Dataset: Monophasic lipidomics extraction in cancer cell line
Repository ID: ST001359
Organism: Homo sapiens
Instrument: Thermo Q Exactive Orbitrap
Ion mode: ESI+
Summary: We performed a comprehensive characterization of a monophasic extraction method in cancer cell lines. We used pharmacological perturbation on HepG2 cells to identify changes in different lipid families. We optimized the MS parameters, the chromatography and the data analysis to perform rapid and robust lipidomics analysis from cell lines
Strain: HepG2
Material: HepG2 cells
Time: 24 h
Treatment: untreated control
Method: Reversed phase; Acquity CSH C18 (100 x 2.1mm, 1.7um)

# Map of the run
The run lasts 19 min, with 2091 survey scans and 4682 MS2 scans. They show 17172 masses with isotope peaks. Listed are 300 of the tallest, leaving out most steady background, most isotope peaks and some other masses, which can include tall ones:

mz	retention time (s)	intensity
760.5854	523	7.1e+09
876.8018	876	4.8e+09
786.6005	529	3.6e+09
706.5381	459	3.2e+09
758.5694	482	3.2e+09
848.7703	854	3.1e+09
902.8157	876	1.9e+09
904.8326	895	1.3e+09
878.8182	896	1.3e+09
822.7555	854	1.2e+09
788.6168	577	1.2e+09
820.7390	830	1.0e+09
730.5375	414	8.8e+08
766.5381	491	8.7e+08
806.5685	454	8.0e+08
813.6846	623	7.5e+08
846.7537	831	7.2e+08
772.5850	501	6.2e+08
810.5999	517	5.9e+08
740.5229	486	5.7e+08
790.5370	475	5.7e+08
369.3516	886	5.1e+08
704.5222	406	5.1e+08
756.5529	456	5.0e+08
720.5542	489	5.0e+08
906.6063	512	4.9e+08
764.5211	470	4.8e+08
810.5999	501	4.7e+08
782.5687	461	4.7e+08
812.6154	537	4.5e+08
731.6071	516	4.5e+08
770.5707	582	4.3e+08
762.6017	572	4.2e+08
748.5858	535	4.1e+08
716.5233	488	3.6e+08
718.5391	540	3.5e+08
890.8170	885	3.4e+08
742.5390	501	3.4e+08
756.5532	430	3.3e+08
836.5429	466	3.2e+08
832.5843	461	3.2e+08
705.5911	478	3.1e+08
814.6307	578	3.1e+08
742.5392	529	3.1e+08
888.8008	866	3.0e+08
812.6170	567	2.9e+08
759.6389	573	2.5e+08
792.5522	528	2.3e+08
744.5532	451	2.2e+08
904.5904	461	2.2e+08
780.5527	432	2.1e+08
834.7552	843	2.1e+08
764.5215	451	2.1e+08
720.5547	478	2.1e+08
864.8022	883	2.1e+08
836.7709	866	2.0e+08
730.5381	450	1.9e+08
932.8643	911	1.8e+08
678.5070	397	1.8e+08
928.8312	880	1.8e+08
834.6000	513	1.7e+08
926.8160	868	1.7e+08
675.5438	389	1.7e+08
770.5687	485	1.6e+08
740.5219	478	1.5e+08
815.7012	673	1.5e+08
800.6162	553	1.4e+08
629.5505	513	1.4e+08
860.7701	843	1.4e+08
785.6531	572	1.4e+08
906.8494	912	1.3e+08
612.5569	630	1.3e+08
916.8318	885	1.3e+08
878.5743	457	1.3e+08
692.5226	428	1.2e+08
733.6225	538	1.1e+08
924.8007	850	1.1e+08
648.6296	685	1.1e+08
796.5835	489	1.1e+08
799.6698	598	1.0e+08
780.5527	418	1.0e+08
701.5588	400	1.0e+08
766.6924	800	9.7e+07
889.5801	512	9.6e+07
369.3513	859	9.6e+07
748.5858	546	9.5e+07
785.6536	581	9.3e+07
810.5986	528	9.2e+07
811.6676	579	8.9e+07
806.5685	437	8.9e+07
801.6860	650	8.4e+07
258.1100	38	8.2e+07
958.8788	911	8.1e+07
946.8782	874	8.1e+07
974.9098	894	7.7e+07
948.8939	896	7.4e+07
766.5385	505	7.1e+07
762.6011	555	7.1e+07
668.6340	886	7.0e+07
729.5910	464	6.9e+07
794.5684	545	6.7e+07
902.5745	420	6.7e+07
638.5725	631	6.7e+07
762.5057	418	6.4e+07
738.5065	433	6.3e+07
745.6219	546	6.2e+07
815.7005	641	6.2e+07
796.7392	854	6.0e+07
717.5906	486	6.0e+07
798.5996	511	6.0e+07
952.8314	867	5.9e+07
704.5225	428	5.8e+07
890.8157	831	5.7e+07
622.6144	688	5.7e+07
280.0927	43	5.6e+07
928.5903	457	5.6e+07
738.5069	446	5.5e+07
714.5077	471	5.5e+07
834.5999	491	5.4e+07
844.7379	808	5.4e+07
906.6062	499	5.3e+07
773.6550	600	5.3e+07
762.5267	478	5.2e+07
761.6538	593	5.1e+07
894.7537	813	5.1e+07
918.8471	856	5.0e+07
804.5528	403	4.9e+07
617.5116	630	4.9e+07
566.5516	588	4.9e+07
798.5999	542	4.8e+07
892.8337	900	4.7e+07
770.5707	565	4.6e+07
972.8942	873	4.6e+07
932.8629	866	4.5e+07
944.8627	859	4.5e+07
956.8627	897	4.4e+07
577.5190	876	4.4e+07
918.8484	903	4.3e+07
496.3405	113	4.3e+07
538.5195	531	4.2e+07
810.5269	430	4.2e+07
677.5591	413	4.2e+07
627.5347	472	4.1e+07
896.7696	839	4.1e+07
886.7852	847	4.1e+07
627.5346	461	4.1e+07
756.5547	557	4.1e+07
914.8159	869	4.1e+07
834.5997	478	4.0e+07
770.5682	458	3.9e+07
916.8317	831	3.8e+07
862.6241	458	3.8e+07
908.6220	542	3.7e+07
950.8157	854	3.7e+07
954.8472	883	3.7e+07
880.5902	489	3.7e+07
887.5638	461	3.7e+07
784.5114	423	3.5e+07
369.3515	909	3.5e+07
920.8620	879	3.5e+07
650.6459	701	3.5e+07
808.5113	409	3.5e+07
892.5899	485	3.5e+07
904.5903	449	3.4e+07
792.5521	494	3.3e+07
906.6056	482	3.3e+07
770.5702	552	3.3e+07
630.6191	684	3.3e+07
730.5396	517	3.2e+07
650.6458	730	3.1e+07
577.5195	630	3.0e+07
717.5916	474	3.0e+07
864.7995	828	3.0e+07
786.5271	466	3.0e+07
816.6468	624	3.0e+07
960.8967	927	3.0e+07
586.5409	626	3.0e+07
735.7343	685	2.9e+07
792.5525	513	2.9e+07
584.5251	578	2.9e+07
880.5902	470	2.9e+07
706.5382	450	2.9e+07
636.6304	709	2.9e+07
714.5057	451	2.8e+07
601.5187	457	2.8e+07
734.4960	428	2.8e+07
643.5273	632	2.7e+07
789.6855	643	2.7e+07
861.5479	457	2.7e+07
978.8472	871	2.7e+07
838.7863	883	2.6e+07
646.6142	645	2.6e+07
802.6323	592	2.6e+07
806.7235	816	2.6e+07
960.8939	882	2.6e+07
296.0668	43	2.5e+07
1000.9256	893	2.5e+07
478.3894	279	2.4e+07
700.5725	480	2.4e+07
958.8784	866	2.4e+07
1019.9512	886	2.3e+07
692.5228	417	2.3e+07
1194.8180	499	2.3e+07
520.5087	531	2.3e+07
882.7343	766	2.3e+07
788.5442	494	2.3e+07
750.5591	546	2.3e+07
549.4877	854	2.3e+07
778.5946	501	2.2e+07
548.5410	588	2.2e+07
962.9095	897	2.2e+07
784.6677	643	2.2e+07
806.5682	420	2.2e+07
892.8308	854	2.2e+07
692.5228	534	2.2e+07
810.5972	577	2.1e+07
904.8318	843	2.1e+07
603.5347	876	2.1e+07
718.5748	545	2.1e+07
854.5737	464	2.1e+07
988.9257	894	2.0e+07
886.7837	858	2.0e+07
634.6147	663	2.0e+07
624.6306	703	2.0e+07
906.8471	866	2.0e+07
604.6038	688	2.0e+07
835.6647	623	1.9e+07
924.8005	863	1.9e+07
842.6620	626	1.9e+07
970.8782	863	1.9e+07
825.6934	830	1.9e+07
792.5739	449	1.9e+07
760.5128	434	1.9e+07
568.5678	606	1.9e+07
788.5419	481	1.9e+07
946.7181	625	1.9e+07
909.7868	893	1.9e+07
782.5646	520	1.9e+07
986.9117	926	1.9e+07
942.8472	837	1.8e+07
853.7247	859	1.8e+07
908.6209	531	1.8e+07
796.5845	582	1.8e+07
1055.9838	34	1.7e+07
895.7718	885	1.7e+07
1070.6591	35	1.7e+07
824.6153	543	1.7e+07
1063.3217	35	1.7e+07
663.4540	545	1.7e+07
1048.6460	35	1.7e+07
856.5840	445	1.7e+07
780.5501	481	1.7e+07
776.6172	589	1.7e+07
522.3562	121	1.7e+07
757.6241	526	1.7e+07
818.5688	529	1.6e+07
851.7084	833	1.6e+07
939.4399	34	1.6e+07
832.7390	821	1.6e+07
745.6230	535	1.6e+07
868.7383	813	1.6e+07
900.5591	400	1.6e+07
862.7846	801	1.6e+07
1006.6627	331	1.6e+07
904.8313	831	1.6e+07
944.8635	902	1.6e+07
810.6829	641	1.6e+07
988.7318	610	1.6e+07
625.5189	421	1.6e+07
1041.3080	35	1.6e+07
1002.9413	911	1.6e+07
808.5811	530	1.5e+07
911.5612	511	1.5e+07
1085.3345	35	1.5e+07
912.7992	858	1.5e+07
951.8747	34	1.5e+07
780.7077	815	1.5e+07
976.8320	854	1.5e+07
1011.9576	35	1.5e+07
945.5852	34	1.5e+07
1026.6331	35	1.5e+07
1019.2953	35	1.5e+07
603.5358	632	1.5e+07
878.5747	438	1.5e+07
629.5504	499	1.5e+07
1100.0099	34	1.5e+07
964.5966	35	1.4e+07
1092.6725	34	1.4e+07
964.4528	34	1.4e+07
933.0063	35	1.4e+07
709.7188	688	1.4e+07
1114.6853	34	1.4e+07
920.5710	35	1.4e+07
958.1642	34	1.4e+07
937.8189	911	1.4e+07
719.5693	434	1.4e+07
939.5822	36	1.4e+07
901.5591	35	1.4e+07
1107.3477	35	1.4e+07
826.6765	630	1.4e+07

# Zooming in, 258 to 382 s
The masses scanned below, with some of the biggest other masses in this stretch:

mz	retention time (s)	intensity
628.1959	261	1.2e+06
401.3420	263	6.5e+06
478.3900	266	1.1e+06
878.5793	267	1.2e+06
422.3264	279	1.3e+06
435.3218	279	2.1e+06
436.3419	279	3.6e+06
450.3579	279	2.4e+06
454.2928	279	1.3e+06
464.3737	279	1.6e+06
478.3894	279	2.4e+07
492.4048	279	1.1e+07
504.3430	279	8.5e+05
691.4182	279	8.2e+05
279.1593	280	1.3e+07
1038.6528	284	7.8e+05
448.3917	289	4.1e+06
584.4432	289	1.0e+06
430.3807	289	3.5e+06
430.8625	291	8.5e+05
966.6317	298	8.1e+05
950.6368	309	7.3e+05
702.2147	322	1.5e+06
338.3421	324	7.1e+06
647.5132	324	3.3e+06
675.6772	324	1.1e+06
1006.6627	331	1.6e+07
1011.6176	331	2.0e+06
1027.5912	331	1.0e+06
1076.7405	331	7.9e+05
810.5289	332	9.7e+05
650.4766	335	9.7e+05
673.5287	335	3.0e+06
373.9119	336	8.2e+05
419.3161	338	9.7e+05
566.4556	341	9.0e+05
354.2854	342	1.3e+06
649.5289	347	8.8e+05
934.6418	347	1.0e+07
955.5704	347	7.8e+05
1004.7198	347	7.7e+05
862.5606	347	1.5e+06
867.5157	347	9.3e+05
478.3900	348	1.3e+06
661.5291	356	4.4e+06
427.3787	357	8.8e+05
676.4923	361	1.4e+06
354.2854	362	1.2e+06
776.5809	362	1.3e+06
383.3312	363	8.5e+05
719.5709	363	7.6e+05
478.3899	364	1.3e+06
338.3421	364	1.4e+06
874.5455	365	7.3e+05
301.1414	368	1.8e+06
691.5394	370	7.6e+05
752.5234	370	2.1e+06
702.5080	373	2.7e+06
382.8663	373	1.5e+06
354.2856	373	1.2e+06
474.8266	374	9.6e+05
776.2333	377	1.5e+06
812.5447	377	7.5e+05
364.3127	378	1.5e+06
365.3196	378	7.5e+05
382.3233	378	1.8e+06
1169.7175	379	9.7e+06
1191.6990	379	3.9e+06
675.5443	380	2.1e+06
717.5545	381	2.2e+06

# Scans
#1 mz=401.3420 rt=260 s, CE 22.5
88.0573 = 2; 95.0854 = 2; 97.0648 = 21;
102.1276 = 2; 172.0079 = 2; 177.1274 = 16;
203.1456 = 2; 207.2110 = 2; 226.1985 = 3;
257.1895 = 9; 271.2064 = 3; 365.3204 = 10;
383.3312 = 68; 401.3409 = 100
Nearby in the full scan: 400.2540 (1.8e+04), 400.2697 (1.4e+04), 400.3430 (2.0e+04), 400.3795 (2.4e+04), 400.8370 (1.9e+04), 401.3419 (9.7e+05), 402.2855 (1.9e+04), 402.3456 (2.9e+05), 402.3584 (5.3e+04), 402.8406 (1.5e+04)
The ion is C27H45O2+. Likely class: Steroids and steroid derivatives.
Annotated peaks:
- 401.3409 C27H45O2+ (precursor)
- 383.3312 C27H43O+ (loss of H2O)
- 365.3204 C27H41+ (loss of 2 H2O)
- 271.2064 C19H27O+ (loss of C8H18O)
- 257.1895 C18H25O+ (loss of C9H20O)
- 177.1274 C12H17O+
- 97.0648 C6H9O+

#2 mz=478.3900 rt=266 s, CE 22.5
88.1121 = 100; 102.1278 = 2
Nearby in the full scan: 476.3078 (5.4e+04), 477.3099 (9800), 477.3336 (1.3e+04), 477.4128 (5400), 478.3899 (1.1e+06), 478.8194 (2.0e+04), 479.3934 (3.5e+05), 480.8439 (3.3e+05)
The ion is C29H52NO4+.
Annotated peaks:
- 88.1121 C5H14N+

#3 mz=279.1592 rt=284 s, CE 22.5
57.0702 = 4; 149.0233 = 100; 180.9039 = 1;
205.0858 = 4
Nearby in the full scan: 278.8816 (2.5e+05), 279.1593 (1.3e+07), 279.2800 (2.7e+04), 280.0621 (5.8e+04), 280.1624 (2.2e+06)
[M+H]+ of C16H22O4; a weak lead is Dibutyl phthalate, CCCCOC(=O)c1ccccc1C(=O)OCCCC or something close to it. Likely class: Benzene and substituted derivatives.
Annotated peaks:
- 149.0233 C8H5O3+ (loss of C8H18O)
- 57.0702 C4H9+
Ranked candidates for C16H22O4 [M+H]+:
- Dibutyl phthalate, CCCCOC(=O)c1ccccc1C(=O)OCCCC (0.38)
- Butyl isobutyl phthalate, CCCCOC(=O)c1ccccc1C(=O)OCC(C)C (0.08)
- Octyl hydrogen phthalate, CCCCCCCCOC(=O)c1ccccc1C(=O)O (0.05)
- none of these (0.49)

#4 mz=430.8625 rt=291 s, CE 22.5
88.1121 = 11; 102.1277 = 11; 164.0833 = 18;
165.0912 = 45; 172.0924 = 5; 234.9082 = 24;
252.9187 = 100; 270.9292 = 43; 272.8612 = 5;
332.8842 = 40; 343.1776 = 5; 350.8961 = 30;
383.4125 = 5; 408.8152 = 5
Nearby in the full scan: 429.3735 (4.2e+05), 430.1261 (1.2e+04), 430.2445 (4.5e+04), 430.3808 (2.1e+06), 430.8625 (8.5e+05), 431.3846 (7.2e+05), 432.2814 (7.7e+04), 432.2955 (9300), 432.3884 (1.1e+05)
Likely inorganic or metal-containing ion. The spectrum may be mixed.

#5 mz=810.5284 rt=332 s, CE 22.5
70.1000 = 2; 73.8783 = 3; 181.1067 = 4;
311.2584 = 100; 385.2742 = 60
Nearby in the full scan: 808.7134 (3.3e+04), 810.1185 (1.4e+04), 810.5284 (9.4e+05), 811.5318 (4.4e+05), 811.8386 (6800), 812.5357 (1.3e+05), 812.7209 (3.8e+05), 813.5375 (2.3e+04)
Ion formula probably C44H77NO10P+.
Annotated peaks:
- 385.2742 C25H37O3+
- 311.2584 C19H35O3+

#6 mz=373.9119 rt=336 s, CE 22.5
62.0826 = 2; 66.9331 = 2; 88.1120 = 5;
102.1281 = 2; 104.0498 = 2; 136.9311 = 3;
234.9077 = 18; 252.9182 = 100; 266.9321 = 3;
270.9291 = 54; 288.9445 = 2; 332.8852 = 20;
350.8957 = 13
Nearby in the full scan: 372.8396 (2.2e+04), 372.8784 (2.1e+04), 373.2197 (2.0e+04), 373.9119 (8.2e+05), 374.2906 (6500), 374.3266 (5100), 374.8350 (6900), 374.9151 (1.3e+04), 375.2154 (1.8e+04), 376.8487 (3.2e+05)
Likely inorganic or metal-containing ion.

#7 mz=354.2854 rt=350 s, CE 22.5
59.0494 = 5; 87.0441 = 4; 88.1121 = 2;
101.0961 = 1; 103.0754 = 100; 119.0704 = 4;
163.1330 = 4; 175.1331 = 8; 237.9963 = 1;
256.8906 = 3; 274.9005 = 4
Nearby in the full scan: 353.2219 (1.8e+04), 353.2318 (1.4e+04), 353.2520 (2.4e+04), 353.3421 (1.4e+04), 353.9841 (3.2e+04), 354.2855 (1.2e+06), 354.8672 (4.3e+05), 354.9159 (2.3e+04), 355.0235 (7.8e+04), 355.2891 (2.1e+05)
Likely formula C17H36O6 ([M+NH4]+, ion C17H40NO6+). Likely class: Organooxygen compounds.
Annotated peaks:
- 175.1331 C9H19O3+
- 119.0704 C5H11O3+
- 103.0754 C5H11O2+
- 87.0441 C4H7O2+
- 59.0494 C3H7O+
Ranked candidates for C17H36O6 [M+NH4]+:
- CCCCOCCOCCOCOCCOCCOCCCC (0.28)
- none of these (0.72)

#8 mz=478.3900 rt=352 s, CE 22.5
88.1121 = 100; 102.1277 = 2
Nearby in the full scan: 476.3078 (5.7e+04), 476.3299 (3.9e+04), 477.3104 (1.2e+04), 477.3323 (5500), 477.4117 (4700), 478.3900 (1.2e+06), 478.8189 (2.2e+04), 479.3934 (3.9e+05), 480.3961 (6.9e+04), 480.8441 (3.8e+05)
The ion is C29H52NO4+.
Annotated peaks:
- 88.1121 C5H14N+

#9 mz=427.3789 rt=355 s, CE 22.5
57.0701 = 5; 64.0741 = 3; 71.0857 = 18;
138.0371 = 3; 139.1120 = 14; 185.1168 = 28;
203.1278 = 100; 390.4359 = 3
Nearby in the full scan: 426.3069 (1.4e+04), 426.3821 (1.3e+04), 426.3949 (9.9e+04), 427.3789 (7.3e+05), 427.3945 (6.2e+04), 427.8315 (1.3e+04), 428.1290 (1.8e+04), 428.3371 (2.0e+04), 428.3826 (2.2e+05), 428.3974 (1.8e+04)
Likely formula C26H50O4 ([M+H]+, ion C26H51O4+). Likely class: Fatty Acyls.
Annotated peaks:
- 203.1278 C10H19O4+
- 185.1168 C10H17O3+
- 139.1120 C9H15O+
- 71.0857 C5H11+
- 57.0701 C4H9+

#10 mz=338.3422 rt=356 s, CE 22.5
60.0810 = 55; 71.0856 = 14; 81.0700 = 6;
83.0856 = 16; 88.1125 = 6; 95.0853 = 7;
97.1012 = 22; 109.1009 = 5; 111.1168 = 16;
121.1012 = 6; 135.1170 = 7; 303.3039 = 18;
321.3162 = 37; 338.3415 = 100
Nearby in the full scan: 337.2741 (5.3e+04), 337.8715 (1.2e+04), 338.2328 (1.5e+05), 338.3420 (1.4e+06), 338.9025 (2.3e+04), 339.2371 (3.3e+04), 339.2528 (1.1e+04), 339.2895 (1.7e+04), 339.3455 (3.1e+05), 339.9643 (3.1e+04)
The ion is C22H44NO+.
Annotated peaks:
- 338.3415 C22H44NO+ (precursor)
- 321.3162 C22H41O+ (loss of NH3)
- 303.3039 C22H39+ (loss of H2O + NH3)
- 135.1170 C10H15+
- 121.1012 C9H13+
- 111.1168 C8H15+
- 109.1009 C8H13+
- 97.1012 C7H13+
- 95.0853 C7H11+
- 88.1125 C5H14N+
- 83.0856 C6H11+
- 81.0700 C6H9+
- 71.0856 C5H11+
- 60.0810 C3H10N+

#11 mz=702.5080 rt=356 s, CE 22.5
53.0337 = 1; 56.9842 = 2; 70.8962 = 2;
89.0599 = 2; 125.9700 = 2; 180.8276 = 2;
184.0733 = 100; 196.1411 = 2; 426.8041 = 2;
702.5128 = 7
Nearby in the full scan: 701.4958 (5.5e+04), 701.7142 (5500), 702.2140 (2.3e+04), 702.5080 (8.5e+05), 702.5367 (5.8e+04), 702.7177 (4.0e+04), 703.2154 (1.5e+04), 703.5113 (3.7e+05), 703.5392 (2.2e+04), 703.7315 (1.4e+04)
Fragments are those of a phosphatidylcholine. Mass fits PC 30:2, C38H72NO8P, as [M+H]+.
Annotated peaks:
- 702.5128 C38H73NO8P+ (precursor)
- 184.0733 C5H15NO4P+

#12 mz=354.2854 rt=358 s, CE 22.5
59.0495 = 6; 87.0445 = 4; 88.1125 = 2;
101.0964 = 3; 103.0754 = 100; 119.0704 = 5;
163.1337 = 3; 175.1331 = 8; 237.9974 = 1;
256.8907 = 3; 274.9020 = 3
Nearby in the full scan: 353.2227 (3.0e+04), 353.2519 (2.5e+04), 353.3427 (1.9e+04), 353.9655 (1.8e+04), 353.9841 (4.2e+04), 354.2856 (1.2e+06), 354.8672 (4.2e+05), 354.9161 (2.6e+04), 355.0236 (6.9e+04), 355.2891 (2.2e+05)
Likely formula C17H36O6 ([M+NH4]+, ion C17H40NO6+). Likely class: Organooxygen compounds.
Annotated peaks:
- 175.1331 C9H19O3+
- 119.0704 C5H11O3+
- 103.0754 C5H11O2+
- 59.0495 C3H7O+
Ranked candidates for C17H36O6 [M+NH4]+:
- CCCCOCCOCCOCOCCOCCOCCCC (0.28)
- none of these (0.72)

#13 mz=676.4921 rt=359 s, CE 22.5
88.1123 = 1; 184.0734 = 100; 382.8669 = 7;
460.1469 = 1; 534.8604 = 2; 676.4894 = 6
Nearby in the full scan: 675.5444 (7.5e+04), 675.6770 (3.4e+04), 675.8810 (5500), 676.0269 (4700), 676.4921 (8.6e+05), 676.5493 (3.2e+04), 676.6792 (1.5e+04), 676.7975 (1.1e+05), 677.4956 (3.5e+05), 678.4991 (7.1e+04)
[M+H]+ of PC 28:1, C36H70NO8P (rule-based lipid annotation). Only the total of carbons and double bonds is known.
Annotated peaks:
- 676.4894 C36H71NO8P+ (precursor)
- 184.0734 C5H15NO4P+

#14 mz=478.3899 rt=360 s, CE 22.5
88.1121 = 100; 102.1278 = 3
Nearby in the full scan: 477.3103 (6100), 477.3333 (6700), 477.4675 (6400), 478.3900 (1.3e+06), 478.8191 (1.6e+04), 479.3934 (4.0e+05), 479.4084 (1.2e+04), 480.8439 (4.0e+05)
The ion is C29H52NO4+.
Annotated peaks:
- 88.1121 C5H14N+

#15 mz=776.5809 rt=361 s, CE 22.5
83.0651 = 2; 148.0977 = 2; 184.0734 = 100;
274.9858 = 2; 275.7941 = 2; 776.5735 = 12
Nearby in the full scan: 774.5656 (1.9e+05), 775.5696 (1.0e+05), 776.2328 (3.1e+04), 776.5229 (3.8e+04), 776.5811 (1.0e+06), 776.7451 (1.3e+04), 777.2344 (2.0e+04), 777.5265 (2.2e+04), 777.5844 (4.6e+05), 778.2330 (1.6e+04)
A weak lead: PC 34:1;O, C42H82NO9P, [M+H]+.
Annotated peaks:
- 776.5735 C42H83NO9P+ (precursor)
- 184.0734 C5H15NO4P+

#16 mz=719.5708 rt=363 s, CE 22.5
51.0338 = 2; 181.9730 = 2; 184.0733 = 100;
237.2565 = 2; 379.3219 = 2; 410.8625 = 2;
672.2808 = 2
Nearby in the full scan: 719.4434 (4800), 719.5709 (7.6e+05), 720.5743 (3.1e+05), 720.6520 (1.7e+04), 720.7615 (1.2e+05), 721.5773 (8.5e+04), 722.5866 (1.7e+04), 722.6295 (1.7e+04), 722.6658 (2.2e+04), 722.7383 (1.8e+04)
Ion formula probably C39H80N2O7P+.
Annotated peaks:
- 184.0733 C5H15NO4P+

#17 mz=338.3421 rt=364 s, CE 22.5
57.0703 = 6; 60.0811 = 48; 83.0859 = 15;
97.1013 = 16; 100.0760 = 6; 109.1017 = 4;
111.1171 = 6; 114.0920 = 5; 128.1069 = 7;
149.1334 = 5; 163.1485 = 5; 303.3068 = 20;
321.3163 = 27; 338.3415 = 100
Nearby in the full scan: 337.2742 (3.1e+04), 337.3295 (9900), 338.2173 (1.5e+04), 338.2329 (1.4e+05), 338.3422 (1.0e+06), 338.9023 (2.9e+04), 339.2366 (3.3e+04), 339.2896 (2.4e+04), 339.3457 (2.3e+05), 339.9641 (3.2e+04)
The ion is C22H44NO+.
Annotated peaks:
- 338.3415 C22H44NO+ (precursor)
- 321.3163 C22H41O+ (loss of NH3)
- 163.1485 C12H19+
- 149.1334 C11H17+
- 128.1069 C7H14NO+
- 114.0920 C6H12NO+
- 111.1171 C8H15+
- 109.1017 C8H13+
- 100.0760 C5H10NO+
- 97.1013 C7H13+
- 83.0859 C6H11+
- 60.0811 C3H10N+
- 57.0703 C4H9+

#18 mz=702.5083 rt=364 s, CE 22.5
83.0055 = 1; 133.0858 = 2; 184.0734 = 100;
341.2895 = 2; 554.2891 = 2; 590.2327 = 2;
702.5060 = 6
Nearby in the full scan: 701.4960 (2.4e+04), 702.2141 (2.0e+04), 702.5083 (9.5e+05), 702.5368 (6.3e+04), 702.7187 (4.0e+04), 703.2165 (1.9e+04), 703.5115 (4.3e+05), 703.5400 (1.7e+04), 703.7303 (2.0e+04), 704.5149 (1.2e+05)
PC 30:2, C38H72NO8P, [M+H]+; phosphatidylcholine by its class-specific fragments. Only the total of carbons and double bonds is known.
Annotated peaks:
- 702.5060 C38H73NO8P+ (precursor)
- 184.0734 C5H15NO4P+

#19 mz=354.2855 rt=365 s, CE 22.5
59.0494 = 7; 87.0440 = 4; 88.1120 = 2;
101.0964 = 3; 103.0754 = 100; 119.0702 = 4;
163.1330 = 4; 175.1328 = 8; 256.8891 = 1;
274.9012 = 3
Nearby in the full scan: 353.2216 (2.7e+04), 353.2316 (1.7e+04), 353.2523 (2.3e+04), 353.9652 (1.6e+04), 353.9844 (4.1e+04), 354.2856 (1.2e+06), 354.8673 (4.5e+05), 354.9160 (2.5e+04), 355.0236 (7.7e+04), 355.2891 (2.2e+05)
Likely formula C17H36O6 ([M+NH4]+, ion C17H40NO6+). Likely class: Organooxygen compounds.
Annotated peaks:
- 175.1328 C9H19O3+
- 103.0754 C5H11O2+
- 87.0440 C4H7O2+
- 59.0494 C3H7O+
Ranked candidates for C17H36O6 [M+NH4]+:
- CCCCOCCOCCOCOCCOCCOCCCC (0.28)
- none of these (0.72)

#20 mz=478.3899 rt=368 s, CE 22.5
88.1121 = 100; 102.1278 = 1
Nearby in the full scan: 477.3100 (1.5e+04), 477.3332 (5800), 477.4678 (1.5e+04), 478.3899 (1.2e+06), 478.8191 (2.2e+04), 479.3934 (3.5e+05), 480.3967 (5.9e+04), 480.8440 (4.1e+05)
The ion is C29H52NO4+.
Annotated peaks:
- 88.1121 C5H14N+

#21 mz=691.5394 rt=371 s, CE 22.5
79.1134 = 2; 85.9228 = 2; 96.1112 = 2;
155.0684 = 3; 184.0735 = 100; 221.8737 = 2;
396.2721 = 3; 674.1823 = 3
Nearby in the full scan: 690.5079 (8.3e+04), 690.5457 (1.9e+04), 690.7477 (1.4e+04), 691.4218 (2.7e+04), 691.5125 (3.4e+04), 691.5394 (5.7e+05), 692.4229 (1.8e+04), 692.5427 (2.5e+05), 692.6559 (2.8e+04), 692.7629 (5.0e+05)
Ion formula probably C37H76N2O7P+.
Annotated peaks:
- 184.0735 C5H15NO4P+

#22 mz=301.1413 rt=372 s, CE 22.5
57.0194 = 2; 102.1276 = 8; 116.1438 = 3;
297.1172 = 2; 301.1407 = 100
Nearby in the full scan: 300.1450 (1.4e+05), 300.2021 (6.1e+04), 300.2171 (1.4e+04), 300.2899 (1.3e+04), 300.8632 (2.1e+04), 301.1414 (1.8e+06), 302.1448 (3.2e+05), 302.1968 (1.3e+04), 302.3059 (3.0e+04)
The ion is C16H22NaO4+. Another ion of the same compound would help confirm this.

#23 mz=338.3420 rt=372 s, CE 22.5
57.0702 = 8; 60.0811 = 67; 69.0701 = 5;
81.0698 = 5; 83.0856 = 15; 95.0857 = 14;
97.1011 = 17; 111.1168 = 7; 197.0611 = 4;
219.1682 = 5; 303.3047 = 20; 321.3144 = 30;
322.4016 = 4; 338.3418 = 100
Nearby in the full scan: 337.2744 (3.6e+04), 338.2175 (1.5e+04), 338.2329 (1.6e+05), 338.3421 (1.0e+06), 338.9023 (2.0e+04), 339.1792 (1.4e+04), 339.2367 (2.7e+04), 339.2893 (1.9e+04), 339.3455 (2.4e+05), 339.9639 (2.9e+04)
Likely formula C22H43NO ([M+H]+, ion C22H44NO+).
Annotated peaks:
- 338.3418 C22H44NO+ (precursor)
- 321.3144 C22H41O+ (loss of NH3)
- 303.3047 C22H39+ (loss of H2O + NH3)
- 111.1168 C8H15+
- 97.1011 C7H13+
- 95.0857 C7H11+
- 83.0856 C6H11+
- 81.0698 C6H9+
- 69.0701 C5H9+
- 60.0811 C3H10N+
- 57.0702 C4H9+

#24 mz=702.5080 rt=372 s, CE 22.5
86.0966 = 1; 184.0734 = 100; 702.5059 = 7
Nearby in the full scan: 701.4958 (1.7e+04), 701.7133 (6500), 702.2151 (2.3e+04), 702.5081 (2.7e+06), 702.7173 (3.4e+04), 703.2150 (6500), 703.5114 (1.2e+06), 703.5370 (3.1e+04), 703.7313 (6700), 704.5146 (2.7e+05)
Likely formula C38H72NO8P ([M+H]+, ion C38H73NO8P+). Likely class: Glycerophospholipids.
Annotated peaks:
- 702.5059 C38H73NO8P+ (precursor)
- 184.0734 C5H15NO4P+

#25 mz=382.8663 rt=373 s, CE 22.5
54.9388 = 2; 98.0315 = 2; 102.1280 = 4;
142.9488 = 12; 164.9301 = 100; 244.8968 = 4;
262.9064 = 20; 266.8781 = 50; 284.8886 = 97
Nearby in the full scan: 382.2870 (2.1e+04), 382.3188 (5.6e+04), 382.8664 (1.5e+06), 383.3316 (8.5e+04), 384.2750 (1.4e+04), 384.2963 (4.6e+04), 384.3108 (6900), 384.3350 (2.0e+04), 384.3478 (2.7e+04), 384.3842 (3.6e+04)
Likely inorganic or metal-containing ion.

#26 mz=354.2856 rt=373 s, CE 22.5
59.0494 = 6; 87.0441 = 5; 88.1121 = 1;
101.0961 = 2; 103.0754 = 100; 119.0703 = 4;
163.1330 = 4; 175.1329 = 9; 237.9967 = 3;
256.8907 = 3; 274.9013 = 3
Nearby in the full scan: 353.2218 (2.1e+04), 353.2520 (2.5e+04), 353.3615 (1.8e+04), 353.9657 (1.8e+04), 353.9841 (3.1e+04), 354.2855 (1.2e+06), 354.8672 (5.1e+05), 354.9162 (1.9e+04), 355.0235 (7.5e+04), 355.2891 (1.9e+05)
Likely formula C17H36O6 ([M+NH4]+, ion C17H40NO6+). Likely class: Organooxygen compounds.
Annotated peaks:
- 175.1329 C9H19O3+
- 103.0754 C5H11O2+
- 87.0441 C4H7O2+
- 59.0494 C3H7O+
Ranked candidates for C17H36O6 [M+NH4]+:
- CCCCOCCOCCOCOCCOCCOCCCC (0.28)
- none of these (0.72)

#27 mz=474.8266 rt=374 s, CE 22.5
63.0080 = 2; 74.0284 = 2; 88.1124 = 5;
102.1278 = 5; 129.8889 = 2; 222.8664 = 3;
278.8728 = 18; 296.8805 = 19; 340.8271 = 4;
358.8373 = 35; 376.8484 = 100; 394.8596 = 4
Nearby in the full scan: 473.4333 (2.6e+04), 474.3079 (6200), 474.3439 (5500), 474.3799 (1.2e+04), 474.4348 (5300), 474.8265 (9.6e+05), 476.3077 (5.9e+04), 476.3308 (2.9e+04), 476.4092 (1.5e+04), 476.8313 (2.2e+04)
Likely inorganic or metal-containing ion.

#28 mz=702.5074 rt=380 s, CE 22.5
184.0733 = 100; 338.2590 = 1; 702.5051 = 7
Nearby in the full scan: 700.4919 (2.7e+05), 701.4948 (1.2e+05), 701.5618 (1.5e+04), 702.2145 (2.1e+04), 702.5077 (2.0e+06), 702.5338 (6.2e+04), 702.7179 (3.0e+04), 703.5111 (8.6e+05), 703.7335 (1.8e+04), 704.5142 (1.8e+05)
Likely formula C38H72NO8P ([M+H]+, ion C38H73NO8P+). Likely class: Glycerophospholipids.
Annotated peaks:
- 702.5051 C38H73NO8P+ (precursor)
- 184.0733 C5H15NO4P+

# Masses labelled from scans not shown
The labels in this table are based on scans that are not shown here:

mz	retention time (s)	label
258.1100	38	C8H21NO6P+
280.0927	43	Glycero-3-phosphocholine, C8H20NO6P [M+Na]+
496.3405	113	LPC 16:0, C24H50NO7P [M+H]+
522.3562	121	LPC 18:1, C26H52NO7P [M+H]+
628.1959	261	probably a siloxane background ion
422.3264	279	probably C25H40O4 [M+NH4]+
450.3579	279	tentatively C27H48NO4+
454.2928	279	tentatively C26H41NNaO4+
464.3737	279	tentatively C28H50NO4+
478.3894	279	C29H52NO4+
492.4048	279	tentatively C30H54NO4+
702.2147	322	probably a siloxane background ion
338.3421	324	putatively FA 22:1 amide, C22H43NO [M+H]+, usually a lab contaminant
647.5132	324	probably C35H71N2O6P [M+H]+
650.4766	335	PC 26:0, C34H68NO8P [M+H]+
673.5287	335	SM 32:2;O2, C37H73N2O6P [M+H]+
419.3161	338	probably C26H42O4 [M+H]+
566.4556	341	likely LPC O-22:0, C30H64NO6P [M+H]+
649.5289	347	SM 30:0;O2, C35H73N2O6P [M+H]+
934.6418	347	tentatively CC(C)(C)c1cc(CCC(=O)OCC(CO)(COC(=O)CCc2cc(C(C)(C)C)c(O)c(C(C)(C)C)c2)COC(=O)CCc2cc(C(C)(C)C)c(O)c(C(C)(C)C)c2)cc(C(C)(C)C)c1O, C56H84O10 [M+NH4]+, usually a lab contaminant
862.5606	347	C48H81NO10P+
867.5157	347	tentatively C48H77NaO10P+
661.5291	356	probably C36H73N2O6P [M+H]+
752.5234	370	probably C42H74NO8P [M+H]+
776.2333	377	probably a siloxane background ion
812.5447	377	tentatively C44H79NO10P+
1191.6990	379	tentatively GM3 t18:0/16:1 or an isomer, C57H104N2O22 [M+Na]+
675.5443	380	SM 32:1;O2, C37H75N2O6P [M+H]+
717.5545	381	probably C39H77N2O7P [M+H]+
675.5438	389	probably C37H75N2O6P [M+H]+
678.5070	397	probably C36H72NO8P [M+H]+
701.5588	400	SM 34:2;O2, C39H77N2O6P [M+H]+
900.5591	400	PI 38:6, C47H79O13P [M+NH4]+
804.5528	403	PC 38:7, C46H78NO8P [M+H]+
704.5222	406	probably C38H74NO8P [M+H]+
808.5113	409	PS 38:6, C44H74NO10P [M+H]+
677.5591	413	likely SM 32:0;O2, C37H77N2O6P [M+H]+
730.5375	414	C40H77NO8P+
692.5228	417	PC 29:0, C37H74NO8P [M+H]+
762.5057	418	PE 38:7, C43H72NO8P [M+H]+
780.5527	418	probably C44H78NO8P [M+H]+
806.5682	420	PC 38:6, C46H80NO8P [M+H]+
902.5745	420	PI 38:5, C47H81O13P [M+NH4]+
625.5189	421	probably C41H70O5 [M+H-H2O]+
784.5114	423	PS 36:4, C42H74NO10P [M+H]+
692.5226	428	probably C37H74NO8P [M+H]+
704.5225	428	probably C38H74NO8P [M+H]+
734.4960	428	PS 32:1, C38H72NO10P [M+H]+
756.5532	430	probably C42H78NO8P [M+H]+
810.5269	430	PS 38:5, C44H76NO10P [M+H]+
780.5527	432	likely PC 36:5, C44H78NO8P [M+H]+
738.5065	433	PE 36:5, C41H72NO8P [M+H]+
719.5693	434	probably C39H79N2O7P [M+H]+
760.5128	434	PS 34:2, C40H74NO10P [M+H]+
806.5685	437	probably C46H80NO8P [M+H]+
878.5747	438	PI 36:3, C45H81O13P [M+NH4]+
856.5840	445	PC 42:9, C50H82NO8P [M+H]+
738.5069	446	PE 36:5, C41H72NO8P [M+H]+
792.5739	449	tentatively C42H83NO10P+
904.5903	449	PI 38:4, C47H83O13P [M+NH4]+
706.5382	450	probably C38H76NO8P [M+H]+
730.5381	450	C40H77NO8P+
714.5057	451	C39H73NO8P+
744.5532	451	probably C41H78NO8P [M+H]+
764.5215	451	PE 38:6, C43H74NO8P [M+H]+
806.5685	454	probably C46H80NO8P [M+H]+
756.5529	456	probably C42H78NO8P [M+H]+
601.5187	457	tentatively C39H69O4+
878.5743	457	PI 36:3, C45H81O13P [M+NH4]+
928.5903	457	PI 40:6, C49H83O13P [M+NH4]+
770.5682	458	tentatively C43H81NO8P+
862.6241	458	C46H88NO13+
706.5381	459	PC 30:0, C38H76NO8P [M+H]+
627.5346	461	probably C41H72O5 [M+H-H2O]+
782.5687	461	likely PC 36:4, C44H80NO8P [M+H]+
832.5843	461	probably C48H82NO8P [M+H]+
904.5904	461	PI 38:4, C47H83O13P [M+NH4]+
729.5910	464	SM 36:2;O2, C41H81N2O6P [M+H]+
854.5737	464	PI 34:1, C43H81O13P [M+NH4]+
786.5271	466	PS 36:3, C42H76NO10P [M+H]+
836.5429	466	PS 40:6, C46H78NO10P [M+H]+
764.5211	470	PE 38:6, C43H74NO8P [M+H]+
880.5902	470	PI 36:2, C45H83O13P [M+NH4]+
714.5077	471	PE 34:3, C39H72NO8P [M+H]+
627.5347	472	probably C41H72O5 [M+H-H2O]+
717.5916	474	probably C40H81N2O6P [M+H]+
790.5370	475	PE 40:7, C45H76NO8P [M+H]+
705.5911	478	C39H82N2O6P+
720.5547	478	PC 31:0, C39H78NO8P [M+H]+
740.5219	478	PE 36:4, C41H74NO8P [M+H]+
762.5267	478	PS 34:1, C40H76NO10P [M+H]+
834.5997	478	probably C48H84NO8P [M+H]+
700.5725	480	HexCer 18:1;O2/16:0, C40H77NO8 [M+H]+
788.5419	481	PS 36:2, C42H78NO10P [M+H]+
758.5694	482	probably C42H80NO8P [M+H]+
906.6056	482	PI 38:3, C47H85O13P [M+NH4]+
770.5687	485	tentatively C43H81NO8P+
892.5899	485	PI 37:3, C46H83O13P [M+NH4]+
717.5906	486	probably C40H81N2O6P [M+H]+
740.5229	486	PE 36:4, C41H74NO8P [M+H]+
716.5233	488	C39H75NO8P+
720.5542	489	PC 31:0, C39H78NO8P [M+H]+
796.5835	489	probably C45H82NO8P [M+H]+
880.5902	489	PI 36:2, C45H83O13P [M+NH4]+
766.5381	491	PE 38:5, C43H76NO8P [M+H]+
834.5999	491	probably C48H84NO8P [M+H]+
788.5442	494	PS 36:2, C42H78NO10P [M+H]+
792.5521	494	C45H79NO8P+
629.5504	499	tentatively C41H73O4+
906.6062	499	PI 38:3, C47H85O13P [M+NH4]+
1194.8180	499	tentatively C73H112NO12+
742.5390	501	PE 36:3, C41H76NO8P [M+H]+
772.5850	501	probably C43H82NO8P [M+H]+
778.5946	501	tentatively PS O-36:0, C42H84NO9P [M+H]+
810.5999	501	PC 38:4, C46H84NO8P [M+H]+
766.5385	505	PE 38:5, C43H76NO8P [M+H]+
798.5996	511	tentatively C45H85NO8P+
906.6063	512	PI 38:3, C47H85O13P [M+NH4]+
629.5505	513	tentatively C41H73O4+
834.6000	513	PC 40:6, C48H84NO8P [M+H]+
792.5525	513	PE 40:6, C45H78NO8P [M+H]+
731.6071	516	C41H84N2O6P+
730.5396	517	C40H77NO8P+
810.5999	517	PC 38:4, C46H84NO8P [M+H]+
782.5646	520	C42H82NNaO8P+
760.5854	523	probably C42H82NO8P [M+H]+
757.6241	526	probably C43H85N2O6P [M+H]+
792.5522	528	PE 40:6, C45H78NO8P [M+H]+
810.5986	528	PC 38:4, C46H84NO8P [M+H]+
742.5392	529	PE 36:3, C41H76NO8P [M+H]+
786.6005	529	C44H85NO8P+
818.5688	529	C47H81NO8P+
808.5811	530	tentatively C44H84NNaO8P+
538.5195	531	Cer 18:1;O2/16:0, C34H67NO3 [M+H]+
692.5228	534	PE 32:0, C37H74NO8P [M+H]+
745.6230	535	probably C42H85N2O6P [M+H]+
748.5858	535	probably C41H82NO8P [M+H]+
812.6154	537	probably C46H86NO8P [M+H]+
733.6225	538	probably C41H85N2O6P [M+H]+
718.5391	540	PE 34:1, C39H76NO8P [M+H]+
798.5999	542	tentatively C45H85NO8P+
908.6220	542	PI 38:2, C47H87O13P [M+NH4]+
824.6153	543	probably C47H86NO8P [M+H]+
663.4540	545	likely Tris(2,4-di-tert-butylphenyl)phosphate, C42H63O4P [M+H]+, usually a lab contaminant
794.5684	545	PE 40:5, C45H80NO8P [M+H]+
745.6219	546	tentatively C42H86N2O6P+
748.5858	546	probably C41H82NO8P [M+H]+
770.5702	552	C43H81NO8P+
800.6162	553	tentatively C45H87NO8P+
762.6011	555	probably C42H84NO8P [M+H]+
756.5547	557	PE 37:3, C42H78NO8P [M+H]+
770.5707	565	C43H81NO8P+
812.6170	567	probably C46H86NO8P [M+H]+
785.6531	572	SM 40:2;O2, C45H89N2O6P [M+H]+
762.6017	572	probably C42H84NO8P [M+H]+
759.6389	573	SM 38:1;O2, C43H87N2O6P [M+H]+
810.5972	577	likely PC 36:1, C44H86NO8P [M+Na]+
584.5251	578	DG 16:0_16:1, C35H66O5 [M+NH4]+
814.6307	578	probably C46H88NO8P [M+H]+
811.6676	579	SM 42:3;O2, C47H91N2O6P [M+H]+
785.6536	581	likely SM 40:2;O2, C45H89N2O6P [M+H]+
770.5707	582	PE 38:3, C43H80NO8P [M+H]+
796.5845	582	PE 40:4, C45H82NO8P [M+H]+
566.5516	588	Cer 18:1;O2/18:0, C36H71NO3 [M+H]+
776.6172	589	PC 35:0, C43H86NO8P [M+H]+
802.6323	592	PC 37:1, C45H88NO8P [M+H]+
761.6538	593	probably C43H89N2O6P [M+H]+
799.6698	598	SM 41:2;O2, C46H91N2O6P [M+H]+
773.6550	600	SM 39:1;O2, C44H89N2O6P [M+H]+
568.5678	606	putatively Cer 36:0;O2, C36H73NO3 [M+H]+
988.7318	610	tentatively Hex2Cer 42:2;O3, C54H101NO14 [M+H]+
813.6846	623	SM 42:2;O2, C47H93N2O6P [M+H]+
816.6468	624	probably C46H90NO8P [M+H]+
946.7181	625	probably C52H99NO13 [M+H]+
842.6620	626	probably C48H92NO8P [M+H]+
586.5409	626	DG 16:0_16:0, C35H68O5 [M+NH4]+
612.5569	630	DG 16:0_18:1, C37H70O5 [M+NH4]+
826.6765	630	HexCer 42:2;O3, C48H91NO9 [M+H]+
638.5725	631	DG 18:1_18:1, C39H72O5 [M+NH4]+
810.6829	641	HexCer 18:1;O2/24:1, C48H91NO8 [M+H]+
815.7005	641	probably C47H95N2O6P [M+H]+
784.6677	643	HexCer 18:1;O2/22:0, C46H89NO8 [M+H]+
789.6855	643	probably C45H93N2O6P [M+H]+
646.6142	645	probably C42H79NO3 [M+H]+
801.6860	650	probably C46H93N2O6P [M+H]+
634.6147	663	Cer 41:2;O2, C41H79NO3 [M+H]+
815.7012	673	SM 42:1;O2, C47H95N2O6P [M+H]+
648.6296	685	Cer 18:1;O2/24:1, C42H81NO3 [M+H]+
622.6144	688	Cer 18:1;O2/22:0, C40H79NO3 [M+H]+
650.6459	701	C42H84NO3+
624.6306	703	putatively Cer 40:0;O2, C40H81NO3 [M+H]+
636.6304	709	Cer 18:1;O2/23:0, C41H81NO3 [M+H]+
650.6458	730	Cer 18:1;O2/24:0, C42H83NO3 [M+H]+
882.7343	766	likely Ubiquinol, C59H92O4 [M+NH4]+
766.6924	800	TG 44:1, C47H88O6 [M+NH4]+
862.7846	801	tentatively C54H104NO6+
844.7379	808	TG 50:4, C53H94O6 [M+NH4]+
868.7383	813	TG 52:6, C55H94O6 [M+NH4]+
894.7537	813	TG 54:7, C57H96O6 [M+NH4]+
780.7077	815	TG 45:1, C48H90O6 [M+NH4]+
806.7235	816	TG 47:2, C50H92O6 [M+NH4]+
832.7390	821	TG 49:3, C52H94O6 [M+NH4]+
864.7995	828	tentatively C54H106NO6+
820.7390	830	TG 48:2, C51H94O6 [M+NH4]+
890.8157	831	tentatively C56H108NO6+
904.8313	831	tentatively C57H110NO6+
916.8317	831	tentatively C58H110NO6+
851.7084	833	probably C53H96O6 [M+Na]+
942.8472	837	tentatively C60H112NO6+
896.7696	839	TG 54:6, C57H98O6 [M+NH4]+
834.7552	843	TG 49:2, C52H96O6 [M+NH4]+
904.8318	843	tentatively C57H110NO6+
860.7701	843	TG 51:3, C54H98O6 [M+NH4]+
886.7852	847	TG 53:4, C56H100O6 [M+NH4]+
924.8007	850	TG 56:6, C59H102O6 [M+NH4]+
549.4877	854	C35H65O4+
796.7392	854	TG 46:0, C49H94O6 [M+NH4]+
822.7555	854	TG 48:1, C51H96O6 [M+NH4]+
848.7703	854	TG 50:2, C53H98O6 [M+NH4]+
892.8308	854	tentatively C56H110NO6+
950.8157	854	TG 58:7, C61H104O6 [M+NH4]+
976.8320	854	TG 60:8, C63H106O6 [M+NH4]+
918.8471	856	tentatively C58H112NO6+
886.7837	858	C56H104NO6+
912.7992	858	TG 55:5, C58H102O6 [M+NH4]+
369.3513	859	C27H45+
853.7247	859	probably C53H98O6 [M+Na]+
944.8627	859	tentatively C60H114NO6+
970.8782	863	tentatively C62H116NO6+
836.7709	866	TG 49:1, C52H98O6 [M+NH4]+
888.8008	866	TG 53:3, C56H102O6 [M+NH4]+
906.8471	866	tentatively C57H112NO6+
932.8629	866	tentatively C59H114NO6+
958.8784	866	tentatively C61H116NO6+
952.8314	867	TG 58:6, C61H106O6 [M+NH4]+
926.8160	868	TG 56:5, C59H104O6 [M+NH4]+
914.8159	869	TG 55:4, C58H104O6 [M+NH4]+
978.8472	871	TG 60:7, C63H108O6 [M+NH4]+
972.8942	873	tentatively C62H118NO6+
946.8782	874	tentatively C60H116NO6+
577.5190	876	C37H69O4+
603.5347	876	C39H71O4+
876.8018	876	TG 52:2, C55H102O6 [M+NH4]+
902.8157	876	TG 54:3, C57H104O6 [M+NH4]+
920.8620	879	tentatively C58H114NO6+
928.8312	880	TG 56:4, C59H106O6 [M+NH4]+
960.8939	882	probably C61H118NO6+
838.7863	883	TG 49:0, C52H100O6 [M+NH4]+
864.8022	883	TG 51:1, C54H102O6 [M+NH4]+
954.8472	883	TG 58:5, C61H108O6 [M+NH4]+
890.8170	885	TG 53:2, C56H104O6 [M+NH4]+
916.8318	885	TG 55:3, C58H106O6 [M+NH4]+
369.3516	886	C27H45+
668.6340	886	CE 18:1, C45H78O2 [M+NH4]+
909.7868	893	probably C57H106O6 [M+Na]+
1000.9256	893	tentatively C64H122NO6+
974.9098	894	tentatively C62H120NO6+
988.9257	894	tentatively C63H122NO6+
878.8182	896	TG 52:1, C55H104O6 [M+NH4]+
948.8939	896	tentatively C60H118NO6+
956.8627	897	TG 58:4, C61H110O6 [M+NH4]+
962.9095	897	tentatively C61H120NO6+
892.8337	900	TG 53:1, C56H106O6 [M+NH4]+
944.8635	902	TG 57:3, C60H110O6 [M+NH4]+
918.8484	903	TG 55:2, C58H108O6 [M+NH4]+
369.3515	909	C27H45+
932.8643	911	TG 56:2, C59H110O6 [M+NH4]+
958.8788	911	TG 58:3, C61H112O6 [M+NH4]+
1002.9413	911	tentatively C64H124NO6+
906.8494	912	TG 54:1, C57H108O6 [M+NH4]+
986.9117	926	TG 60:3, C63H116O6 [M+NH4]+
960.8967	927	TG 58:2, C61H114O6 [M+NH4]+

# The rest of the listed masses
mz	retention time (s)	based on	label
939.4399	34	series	probably a PEG-type polymer or detergent, one of a series with steps of C2H4O
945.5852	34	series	probably a PEG-type polymer or detergent, one of a series with steps of C2H4O
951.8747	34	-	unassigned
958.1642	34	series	probably a PEG-type polymer or detergent, one of a series with steps of C2H4O
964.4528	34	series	probably a PEG-type polymer or detergent, one of a series with steps of C2H4O
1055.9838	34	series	probably a PEG-type polymer or detergent, one of a series with steps of C2H4O
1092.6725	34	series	probably a PEG-type polymer or detergent, one of a series with steps of C2H4O
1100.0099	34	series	probably a PEG-type polymer or detergent, one of a series with steps of C2H4O
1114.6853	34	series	probably a PEG-type polymer or detergent, one of a series with steps of C2H4O
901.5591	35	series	probably a PEG-type polymer or detergent, one of a series with steps of C2H4O
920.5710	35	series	probably a PEG-type polymer or detergent, one of a series with steps of C2H4O
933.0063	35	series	probably a PEG-type polymer or detergent, one of a series with steps of C2H4O
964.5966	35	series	probably a PEG-type polymer or detergent, one of a series with steps of C2H4O
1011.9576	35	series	probably a PEG-type polymer or detergent, one of a series with steps of C2H4O
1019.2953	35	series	probably a PEG-type polymer or detergent, one of a series with steps of C2H4O
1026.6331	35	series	probably a PEG-type polymer or detergent, one of a series with steps of C2H4O
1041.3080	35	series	probably a PEG-type polymer or detergent, one of a series with steps of C2H4O
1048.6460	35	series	probably a PEG-type polymer or detergent, one of a series with steps of C2H4O
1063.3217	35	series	probably a PEG-type polymer or detergent, one of a series with steps of C2H4O
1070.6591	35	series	probably a PEG-type polymer or detergent, one of a series with steps of C2H4O
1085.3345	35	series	probably a PEG-type polymer or detergent, one of a series with steps of C2H4O
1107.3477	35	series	probably a PEG-type polymer or detergent, one of a series with steps of C2H4O
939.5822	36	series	probably a PEG-type polymer or detergent, one of a series with steps of C2H4O
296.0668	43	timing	probably [M+K]+ of the molecule that gives 280.0927 (Glycero-3-phosphocholine)
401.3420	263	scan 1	C27H45O2+
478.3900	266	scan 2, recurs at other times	C29H52NO4+ (perhaps background, or a peak's tail)
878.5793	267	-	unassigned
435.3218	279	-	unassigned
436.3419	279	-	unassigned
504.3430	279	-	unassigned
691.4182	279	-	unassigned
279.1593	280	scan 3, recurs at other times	tentatively Dibutyl phthalate or an isomer, C16H22O4 [M+H]+, usually a lab contaminant (perhaps background, or a peak's tail)
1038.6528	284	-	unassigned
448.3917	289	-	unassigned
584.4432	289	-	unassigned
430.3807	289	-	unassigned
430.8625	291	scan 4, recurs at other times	probably an inorganic or metal-containing ion (perhaps background, or a peak's tail)
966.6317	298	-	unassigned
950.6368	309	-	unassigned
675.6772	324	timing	probably [2M+H]+ of the molecule that gives 338.3421 (putatively FA 22:1 amide), usually a lab contaminant
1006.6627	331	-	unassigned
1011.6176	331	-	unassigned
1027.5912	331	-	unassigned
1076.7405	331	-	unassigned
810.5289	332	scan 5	tentatively C44H77NO10P+
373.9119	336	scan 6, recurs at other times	probably an inorganic or metal-containing ion (perhaps background, or a peak's tail)
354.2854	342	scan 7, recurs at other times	probably C17H36O6 [M+NH4]+ (perhaps background, or a peak's tail)
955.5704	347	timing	probably [M+K]+ of the molecule that gives 934.6418 (C56H84O10), usually a lab contaminant
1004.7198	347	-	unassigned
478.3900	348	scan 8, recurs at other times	C29H52NO4+ (perhaps background, or a peak's tail)
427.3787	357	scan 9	probably C26H50O4 [M+H]+
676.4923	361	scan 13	PC 28:1, C36H70NO8P [M+H]+
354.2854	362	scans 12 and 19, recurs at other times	probably C17H36O6 [M+NH4]+ (perhaps background, or a peak's tail)
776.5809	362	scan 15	tentatively PC 34:1;O, C42H82NO9P [M+H]+
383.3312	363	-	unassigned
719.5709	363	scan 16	tentatively C39H80N2O7P+
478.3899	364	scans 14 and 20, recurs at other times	C29H52NO4+ (perhaps background, or a peak's tail)
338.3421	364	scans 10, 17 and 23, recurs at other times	probably C22H43NO [M+H]+ (perhaps background, or a peak's tail)
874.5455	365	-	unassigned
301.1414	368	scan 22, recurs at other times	probably C16H22NaO4+ (perhaps background, or a peak's tail)
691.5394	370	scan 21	tentatively C37H76N2O7P+
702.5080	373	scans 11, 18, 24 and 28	PC 30:2, C38H72NO8P [M+H]+
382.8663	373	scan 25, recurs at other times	probably an inorganic or metal-containing ion (perhaps background, or a peak's tail)
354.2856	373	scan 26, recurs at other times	probably C17H36O6 [M+NH4]+ (perhaps background, or a peak's tail)
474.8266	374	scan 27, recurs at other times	probably an inorganic or metal-containing ion (perhaps background, or a peak's tail)
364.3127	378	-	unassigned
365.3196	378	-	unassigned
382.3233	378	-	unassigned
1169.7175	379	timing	probably [M+H]+ of the molecule that gives 1191.6990 (tentatively GM3 t18:0/16:1 or an isomer)
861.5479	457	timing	probably [M+H]+ of the molecule that gives 878.5743 (PI 36:3)
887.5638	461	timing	probably [M+H]+ of the molecule that gives 904.5904 (PI 38:4)
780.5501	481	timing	probably [M+Na]+ of the molecule that gives 758.5694 (C42H80NO8P)
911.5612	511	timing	probably [M+Na]+ of the molecule that gives 906.6063 (PI 38:3)
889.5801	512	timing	probably [M+H]+ of the molecule that gives 906.6063 (PI 38:3)
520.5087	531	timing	probably [M+H-H2O]+ of the molecule that gives 538.5195 (Cer 18:1;O2/16:0)
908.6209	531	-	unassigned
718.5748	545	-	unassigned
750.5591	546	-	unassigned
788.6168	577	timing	probably [M+H]+ of the molecule that gives 810.5972 (likely PC 36:1)
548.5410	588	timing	probably [M+H-H2O]+ of the molecule that gives 566.5516 (Cer 18:1;O2/18:0)
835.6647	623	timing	probably [M+Na]+ of the molecule that gives 813.6846 (SM 42:2;O2)
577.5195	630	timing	probably [M+H-H2O]+ of the molecule that gives 612.5569 (DG 16:0_18:1)
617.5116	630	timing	probably [M+Na]+ of the molecule that gives 612.5569 (DG 16:0_18:1)
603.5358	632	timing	probably [M+H-H2O]+ of the molecule that gives 638.5725 (DG 18:1_18:1)
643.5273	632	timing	probably [M+Na]+ of the molecule that gives 638.5725 (DG 18:1_18:1)
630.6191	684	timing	probably [M+H-H2O]+ of the molecule that gives 648.6296 (Cer 18:1;O2/24:1)
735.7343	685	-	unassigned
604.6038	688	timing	probably [M+H-H2O]+ of the molecule that gives 622.6144 (Cer 18:1;O2/22:0)
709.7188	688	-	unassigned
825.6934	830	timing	probably [M+Na]+ of the molecule that gives 820.7390 (TG 48:2)
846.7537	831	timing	probably [M+NH4]+ of the molecule that gives 851.7084 (C53H96O6)
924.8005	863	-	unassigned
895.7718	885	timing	probably [M+Na]+ of the molecule that gives 890.8170 (TG 53:2)
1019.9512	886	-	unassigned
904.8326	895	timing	probably [M+NH4]+ of the molecule that gives 909.7868 (C57H106O6)
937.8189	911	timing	probably [M+Na]+ of the molecule that gives 932.8643 (TG 56:2)

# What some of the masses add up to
- At 43 s, 2 masses probably come from one molecule, Glycero-3-phosphocholine (C8H20NO6P): 280.0927 [M+Na]+ and 296.0668 [M+K]+.
- At 324 s, 2 masses probably come from one molecule, putatively FA 22:1 amide (C22H43NO), usually a lab contaminant: 338.3421 [M+H]+ and 675.6772 [2M+H]+.
- At 347 s, 2 masses probably come from one molecule, tentatively CC(C)(C)c1cc(CCC(=O)OCC(CO)(COC(=O)CCc2cc(C(C)(C)C)c(O)c(C(C)(C)C)c2)COC(=O)CCc2cc(C(C)(C)C)c(O)c(C(C)(C)C)c2)cc(C(C)(C)C)c1O (C56H84O10), usually a lab contaminant: 934.6418 [M+NH4]+ and 955.5704 [M+K]+.
- At 379 s, 2 masses probably come from one molecule, tentatively GM3 t18:0/16:1 or an isomer (C57H104N2O22): 1191.6990 [M+Na]+ and 1169.7175 [M+H]+.
- At 457 s, 2 masses probably come from one molecule, PI 36:3 (C45H81O13P): 878.5743 [M+NH4]+ and 861.5479 [M+H]+.
- At 461 s, 2 masses probably come from one molecule, PI 38:4 (C47H83O13P): 904.5904 [M+NH4]+ and 887.5638 [M+H]+.
- At 482 s, 2 masses probably come from one molecule, C42H80NO8P: 758.5694 [M+H]+ and 780.5501 [M+Na]+.
- At 512 s, 3 masses probably come from one molecule, PI 38:3 (C47H85O13P): 906.6063 [M+NH4]+, 889.5801 [M+H]+ and 911.5612 [M+Na]+.
- At 531 s, 2 masses probably come from one molecule, Cer 18:1;O2/16:0 (C34H67NO3): 538.5195 [M+H]+ and 520.5087 [M+H-H2O]+.
- At 577 s, 2 masses probably come from one molecule, likely PC 36:1 (C44H86NO8P): 810.5972 [M+Na]+ and 788.6168 [M+H]+.
- At 588 s, 2 masses probably come from one molecule, Cer 18:1;O2/18:0 (C36H71NO3): 566.5516 [M+H]+ and 548.5410 [M+H-H2O]+.
- At 623 s, 2 masses probably come from one molecule, SM 42:2;O2 (C47H93N2O6P): 813.6846 [M+H]+ and 835.6647 [M+Na]+.
- At 630 s, 3 masses probably come from one molecule, DG 16:0_18:1 (C37H70O5): 612.5569 [M+NH4]+, 617.5116 [M+Na]+ and 577.5195 [M+H-H2O]+.
- At 631 s, 3 masses probably come from one molecule, DG 18:1_18:1 (C39H72O5): 638.5725 [M+NH4]+, 643.5273 [M+Na]+ and 603.5358 [M+H-H2O]+.
- At 685 s, 2 masses probably come from one molecule, Cer 18:1;O2/24:1 (C42H81NO3): 648.6296 [M+H]+ and 630.6191 [M+H-H2O]+.
- At 688 s, 2 masses probably come from one molecule, Cer 18:1;O2/22:0 (C40H79NO3): 622.6144 [M+H]+ and 604.6038 [M+H-H2O]+.
- At 830 s, 2 masses probably come from one molecule, TG 48:2 (C51H94O6): 820.7390 [M+NH4]+ and 825.6934 [M+Na]+.
- At 833 s, 2 masses probably come from one molecule, C53H96O6: 851.7084 [M+Na]+ and 846.7537 [M+NH4]+.
- At 885 s, 2 masses probably come from one molecule, TG 53:2 (C56H104O6): 890.8170 [M+NH4]+ and 895.7718 [M+Na]+.
- At 893 s, 2 masses probably come from one molecule, C57H106O6: 909.7868 [M+Na]+ and 904.8326 [M+NH4]+.
- At 911 s, 2 masses probably come from one molecule, TG 56:2 (C59H110O6): 932.8643 [M+NH4]+ and 937.8189 [M+Na]+.